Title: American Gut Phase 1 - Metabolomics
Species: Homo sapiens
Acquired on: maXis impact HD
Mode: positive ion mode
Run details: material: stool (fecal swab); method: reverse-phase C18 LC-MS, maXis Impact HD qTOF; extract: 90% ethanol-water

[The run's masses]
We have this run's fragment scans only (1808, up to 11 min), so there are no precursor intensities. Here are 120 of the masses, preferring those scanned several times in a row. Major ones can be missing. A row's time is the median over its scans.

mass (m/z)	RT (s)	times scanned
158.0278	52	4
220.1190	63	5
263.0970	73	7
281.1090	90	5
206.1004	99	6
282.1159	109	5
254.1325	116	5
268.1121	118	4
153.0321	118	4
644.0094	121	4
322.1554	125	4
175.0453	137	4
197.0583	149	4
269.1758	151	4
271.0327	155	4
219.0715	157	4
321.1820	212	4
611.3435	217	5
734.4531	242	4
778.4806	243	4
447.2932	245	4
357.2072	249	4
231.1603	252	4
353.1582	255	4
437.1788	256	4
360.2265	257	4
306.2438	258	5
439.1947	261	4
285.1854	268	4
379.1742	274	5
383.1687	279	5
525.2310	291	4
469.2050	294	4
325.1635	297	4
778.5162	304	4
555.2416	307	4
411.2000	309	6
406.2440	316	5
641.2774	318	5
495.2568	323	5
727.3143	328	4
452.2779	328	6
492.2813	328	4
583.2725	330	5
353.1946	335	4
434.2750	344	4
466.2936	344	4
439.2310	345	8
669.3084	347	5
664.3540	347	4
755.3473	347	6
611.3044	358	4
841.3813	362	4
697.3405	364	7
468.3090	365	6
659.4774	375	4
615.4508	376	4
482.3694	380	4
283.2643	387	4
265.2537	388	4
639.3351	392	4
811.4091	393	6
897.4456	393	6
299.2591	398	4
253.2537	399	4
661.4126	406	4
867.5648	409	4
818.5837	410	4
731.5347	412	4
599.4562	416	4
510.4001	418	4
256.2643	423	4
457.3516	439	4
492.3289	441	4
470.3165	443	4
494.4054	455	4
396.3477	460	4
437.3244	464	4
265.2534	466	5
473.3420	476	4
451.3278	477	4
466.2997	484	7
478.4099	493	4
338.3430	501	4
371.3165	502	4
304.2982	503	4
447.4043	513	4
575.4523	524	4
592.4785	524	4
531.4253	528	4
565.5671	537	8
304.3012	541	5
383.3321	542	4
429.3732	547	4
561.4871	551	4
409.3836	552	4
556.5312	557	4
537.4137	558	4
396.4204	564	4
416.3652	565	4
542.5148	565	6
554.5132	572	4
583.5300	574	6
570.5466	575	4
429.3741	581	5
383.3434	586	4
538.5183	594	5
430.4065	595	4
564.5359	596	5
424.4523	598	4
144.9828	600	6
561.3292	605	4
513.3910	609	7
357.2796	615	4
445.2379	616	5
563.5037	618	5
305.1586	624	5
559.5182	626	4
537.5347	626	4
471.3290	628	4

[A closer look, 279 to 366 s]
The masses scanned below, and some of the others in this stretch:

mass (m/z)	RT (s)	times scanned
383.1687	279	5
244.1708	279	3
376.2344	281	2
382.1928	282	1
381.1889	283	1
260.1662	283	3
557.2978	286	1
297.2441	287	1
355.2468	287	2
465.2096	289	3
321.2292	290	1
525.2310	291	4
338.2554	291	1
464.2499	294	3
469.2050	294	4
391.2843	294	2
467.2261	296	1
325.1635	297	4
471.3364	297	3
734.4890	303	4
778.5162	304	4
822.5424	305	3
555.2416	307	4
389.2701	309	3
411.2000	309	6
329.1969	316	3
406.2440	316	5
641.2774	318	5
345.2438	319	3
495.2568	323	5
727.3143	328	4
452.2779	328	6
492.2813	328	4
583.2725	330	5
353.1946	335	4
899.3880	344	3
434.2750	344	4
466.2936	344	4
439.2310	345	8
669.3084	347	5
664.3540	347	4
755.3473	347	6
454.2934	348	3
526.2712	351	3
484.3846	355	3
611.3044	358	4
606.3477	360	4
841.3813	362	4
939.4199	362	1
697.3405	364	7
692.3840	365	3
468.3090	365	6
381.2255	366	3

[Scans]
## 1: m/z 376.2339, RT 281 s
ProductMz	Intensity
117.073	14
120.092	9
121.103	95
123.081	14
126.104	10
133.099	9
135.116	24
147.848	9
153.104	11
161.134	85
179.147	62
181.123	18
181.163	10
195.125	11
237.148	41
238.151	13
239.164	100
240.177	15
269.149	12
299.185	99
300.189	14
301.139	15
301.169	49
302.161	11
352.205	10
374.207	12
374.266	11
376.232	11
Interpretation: The ion is C18H34NO7+. A better scan would help confirm this.

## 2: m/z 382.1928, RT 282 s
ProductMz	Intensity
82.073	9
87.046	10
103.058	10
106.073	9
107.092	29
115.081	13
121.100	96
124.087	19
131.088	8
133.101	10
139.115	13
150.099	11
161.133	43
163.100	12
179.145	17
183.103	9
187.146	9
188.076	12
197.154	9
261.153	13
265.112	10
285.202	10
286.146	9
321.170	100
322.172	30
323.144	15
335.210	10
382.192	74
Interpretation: Tentative composition C18H30NaO7+. The selected precursor is its M+1 isotope peak.

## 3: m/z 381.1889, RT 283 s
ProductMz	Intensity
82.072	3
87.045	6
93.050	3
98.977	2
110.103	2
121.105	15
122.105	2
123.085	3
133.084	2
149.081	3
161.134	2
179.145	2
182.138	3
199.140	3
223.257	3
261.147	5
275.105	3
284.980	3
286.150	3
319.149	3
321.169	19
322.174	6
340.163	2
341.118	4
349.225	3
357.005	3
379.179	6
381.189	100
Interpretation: Tentative composition C18H30NaO7+.

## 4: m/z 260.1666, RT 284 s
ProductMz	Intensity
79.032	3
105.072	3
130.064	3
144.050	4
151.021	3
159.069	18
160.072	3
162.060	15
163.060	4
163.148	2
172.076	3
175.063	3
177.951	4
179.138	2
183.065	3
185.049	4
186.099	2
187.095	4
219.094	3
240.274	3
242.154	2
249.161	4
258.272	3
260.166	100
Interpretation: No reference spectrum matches. No confident formula.

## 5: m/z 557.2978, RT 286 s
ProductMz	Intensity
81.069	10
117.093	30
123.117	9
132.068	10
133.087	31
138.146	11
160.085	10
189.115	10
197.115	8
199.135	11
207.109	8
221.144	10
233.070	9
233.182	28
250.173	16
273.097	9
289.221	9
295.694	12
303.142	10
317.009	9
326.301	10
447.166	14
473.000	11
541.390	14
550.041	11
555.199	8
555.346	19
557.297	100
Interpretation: Tentative composition C29H41N4O7+. The call may need more than this one scan.

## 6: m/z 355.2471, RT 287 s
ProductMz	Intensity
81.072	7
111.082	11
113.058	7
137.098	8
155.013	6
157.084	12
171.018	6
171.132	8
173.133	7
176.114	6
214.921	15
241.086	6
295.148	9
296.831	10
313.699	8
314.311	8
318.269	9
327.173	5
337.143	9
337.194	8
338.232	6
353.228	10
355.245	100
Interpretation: Tentative composition C18H36NaO5+. Another ion of the same compound would help confirm this.

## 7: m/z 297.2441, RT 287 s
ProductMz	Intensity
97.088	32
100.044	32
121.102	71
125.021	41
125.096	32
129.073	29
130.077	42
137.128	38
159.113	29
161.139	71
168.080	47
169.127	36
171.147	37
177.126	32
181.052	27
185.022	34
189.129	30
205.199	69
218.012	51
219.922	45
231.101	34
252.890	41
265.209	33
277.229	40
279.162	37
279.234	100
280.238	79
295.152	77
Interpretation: Tentative composition C18H33O3+. A better scan would help confirm this. Much of the strong signal is not assigned to this ion.

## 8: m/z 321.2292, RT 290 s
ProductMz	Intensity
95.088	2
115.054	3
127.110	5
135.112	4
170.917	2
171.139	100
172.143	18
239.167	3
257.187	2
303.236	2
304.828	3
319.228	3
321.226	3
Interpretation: Tentative composition C16H33O6+. A better scan would help confirm this.

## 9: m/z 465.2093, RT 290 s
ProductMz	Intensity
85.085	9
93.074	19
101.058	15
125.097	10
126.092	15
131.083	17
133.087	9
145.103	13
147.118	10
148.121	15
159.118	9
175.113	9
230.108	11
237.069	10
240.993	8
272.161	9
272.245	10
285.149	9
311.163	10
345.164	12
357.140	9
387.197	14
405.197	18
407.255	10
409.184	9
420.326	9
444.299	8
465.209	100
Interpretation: Tentative composition C22H34NaO9+. A better scan would help confirm this.

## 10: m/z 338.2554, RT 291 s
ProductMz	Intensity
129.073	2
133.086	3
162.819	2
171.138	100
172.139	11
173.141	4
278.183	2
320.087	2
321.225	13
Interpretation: Tentatively 2-[2-[2-(2-hydroxyethoxy)ethoxy]ethoxy]ethyl octanoate, CCCCCCCC(=O)OCCOCCOCCOCCO (C16H32O6, [M+NH4]+). Likely class: Fatty Acyls.
Peak formulas, by exact mass:
- 171.138: C10H19O2+
- 321.225: C16H33O6+
Candidates for C16H32O6 [M+NH4]+, with the chance of each:
- 2-[2-[2-(2-hydroxyethoxy)ethoxy]ethoxy]ethyl octanoate, CCCCCCCC(=O)OCCOCCOCCOCCO, p=69%
- CCCCC(CC)C(=O)OCCOCCOCCOCCO, p=4%
- other, p=27%

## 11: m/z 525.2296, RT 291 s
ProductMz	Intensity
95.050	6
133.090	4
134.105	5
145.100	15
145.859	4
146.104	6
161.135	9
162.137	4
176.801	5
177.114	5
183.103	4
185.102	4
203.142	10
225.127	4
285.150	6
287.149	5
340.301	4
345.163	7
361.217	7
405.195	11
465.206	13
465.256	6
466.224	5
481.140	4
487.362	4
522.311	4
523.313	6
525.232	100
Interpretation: Tentative composition C24H38NaO11+. A better scan would help confirm this.

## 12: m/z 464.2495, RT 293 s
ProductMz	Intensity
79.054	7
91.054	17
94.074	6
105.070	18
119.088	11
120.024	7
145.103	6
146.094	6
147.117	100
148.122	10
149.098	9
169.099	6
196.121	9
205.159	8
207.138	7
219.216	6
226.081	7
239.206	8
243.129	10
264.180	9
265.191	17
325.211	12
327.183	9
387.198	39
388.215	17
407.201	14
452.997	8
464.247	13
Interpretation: Likely formula C21H34O10 ([M+NH4]+, ion C21H38NO10+). A better scan would help confirm this.
Peak formulas, by exact mass:
- 79.054: C6H7+
- 91.054: C7H7+
- 105.070: C8H9+
- 147.117: C11H15+
- 205.159: C14H21O+
- 207.138: C13H19O2+
- 264.180: C12H26NO5+
- 388.215: C15H34NO10+
- 464.247: precursor

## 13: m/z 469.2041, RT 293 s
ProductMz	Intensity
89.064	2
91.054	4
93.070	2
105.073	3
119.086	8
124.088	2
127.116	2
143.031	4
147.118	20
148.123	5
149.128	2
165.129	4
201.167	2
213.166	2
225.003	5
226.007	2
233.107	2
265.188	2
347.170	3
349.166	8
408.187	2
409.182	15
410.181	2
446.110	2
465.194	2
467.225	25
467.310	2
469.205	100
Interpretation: Elutes with scan 12, and together they fit one molecule, C21H34O10, as [M+NH4]+ there and [M+Na]+ here. That would make the ion C21H34NaO10+.

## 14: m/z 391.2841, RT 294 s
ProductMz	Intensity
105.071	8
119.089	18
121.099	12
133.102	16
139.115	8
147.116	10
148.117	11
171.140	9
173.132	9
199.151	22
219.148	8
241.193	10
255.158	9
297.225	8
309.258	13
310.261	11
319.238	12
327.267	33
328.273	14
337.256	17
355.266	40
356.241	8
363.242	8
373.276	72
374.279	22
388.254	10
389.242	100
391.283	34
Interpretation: The ion is C24H39O4+. A better scan would help confirm this.

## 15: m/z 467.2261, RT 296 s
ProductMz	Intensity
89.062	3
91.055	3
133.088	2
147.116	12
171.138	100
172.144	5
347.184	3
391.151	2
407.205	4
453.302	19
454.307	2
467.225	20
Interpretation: Tentative composition C22H36NaO9+. A better scan would help confirm this.
Peak formulas, by exact mass:
- 147.116: C11H15+
- 171.138: C10H19O2+
- 467.225: precursor

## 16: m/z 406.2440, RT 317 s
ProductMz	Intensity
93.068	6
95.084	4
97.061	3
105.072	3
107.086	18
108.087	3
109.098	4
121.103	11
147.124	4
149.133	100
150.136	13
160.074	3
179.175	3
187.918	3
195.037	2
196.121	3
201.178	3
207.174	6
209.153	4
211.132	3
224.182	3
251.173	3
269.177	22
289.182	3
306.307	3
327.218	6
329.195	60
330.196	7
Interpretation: The ion is C19H36NO8+. Likely class: Carboxylic acids and derivatives.
Peak formulas, by exact mass:
- 107.086: C8H11+
- 149.133: C11H17+
- 207.174: C14H23O+
- 269.177: C18H23NO+•
- 329.195: C17H29O6+

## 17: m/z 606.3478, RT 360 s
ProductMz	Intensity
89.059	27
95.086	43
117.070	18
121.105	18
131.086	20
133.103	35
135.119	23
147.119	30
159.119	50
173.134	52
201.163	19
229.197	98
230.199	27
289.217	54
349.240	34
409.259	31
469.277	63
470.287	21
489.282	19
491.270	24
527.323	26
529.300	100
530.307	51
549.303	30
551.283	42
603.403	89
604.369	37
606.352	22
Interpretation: Tentative composition C29H52NO12+. A better scan would help confirm this.

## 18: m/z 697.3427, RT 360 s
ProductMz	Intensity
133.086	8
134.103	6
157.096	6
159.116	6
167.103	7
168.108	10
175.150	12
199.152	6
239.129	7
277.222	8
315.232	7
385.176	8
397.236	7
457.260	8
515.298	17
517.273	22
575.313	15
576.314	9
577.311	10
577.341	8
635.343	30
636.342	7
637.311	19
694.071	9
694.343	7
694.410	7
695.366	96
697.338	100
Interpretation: Tentative composition C33H54NaO14+. A better scan would help confirm this.

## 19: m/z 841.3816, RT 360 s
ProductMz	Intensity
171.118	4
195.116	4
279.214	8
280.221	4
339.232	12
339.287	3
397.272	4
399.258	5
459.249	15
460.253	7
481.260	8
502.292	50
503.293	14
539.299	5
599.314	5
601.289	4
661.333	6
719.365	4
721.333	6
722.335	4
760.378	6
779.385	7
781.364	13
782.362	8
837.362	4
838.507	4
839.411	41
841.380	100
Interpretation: Tentative composition C39H62NaO18+. Another ion of the same compound would help confirm this.
Peak formulas, by exact mass:
- 195.116: C15H15+
- 279.214: C14H31O5+
- 339.232: C23H31O2+
- 399.258: C18H39O9+
- 481.260: C20H42NaO11+
- 539.299: C30H44NaO7+
- 599.314: C32H48NaO9+
- 779.385: C38H60NaO15+
- 841.380: precursor

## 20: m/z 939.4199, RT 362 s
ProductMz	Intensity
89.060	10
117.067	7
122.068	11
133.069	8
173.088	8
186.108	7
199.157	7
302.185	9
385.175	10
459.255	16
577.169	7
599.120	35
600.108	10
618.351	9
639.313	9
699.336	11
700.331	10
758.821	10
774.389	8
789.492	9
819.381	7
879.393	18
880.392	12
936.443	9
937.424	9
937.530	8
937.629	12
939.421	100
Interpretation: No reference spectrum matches. No confident formula. Mass differences fit C2H4O2 to 879.393. By mass alone: 89.060 C4H9O2+.

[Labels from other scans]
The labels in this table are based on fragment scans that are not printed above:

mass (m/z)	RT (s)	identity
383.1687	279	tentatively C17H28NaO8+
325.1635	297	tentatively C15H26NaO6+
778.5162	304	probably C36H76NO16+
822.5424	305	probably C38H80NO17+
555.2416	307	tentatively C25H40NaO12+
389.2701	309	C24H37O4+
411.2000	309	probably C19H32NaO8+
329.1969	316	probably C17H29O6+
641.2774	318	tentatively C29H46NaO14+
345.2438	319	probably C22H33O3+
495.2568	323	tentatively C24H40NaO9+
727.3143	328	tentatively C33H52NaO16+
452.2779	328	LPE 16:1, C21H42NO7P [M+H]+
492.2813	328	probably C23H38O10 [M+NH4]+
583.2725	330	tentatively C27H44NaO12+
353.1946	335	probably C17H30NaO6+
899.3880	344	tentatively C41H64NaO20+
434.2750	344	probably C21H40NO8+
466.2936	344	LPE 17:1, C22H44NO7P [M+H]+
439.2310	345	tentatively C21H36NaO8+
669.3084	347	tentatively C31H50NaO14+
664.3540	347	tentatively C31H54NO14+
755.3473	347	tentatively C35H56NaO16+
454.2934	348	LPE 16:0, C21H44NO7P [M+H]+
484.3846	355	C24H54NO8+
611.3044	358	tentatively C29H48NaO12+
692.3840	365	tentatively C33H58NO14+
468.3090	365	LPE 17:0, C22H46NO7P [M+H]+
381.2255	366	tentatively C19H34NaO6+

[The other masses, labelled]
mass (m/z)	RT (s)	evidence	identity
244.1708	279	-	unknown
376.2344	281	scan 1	probably C18H34NO7+
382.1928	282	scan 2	perhaps an isotope peak of C18H30NaO7+
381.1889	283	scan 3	tentatively C18H30NaO7+
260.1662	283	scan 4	unknown
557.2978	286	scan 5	tentatively C29H41N4O7+
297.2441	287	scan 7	tentatively C18H33O3+ (the spectrum may be mixed)
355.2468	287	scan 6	tentatively C18H36NaO5+
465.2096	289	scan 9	tentatively C22H34NaO9+
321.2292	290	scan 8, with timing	probably [M+H]+ of the molecule that gives 338.2554 (C16H32O6), usually a lab contaminant
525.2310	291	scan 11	tentatively C24H38NaO11+
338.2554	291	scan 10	tentatively 2-[2-[2-(2-hydroxyethoxy)ethoxy]ethoxy]ethyl octanoate, C16H32O6 [M+NH4]+, usually a lab contaminant
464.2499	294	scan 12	probably C21H34O10 [M+NH4]+
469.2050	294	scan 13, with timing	probably [M+Na]+ of the molecule that gives 464.2499 (C21H34O10)
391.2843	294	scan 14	probably C24H39O4+
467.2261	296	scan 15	tentatively C22H36NaO9+
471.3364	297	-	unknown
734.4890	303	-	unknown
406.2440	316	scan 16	C19H36NO8+
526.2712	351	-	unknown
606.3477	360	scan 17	tentatively C29H52NO12+
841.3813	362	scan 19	tentatively C39H62NaO18+
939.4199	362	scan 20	unknown
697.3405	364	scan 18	tentatively C33H54NaO14+

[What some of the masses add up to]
- At 291 s, 2 masses probably come from one molecule, tentatively 2-[2-[2-(2-hydroxyethoxy)ethoxy]ethoxy]ethyl octanoate (C16H32O6), usually a lab contaminant: 338.2554 [M+NH4]+ and 321.2292 [M+H]+.
- At 294 s, 2 masses probably come from one molecule, C21H34O10: 464.2499 [M+NH4]+ and 469.2050 [M+Na]+.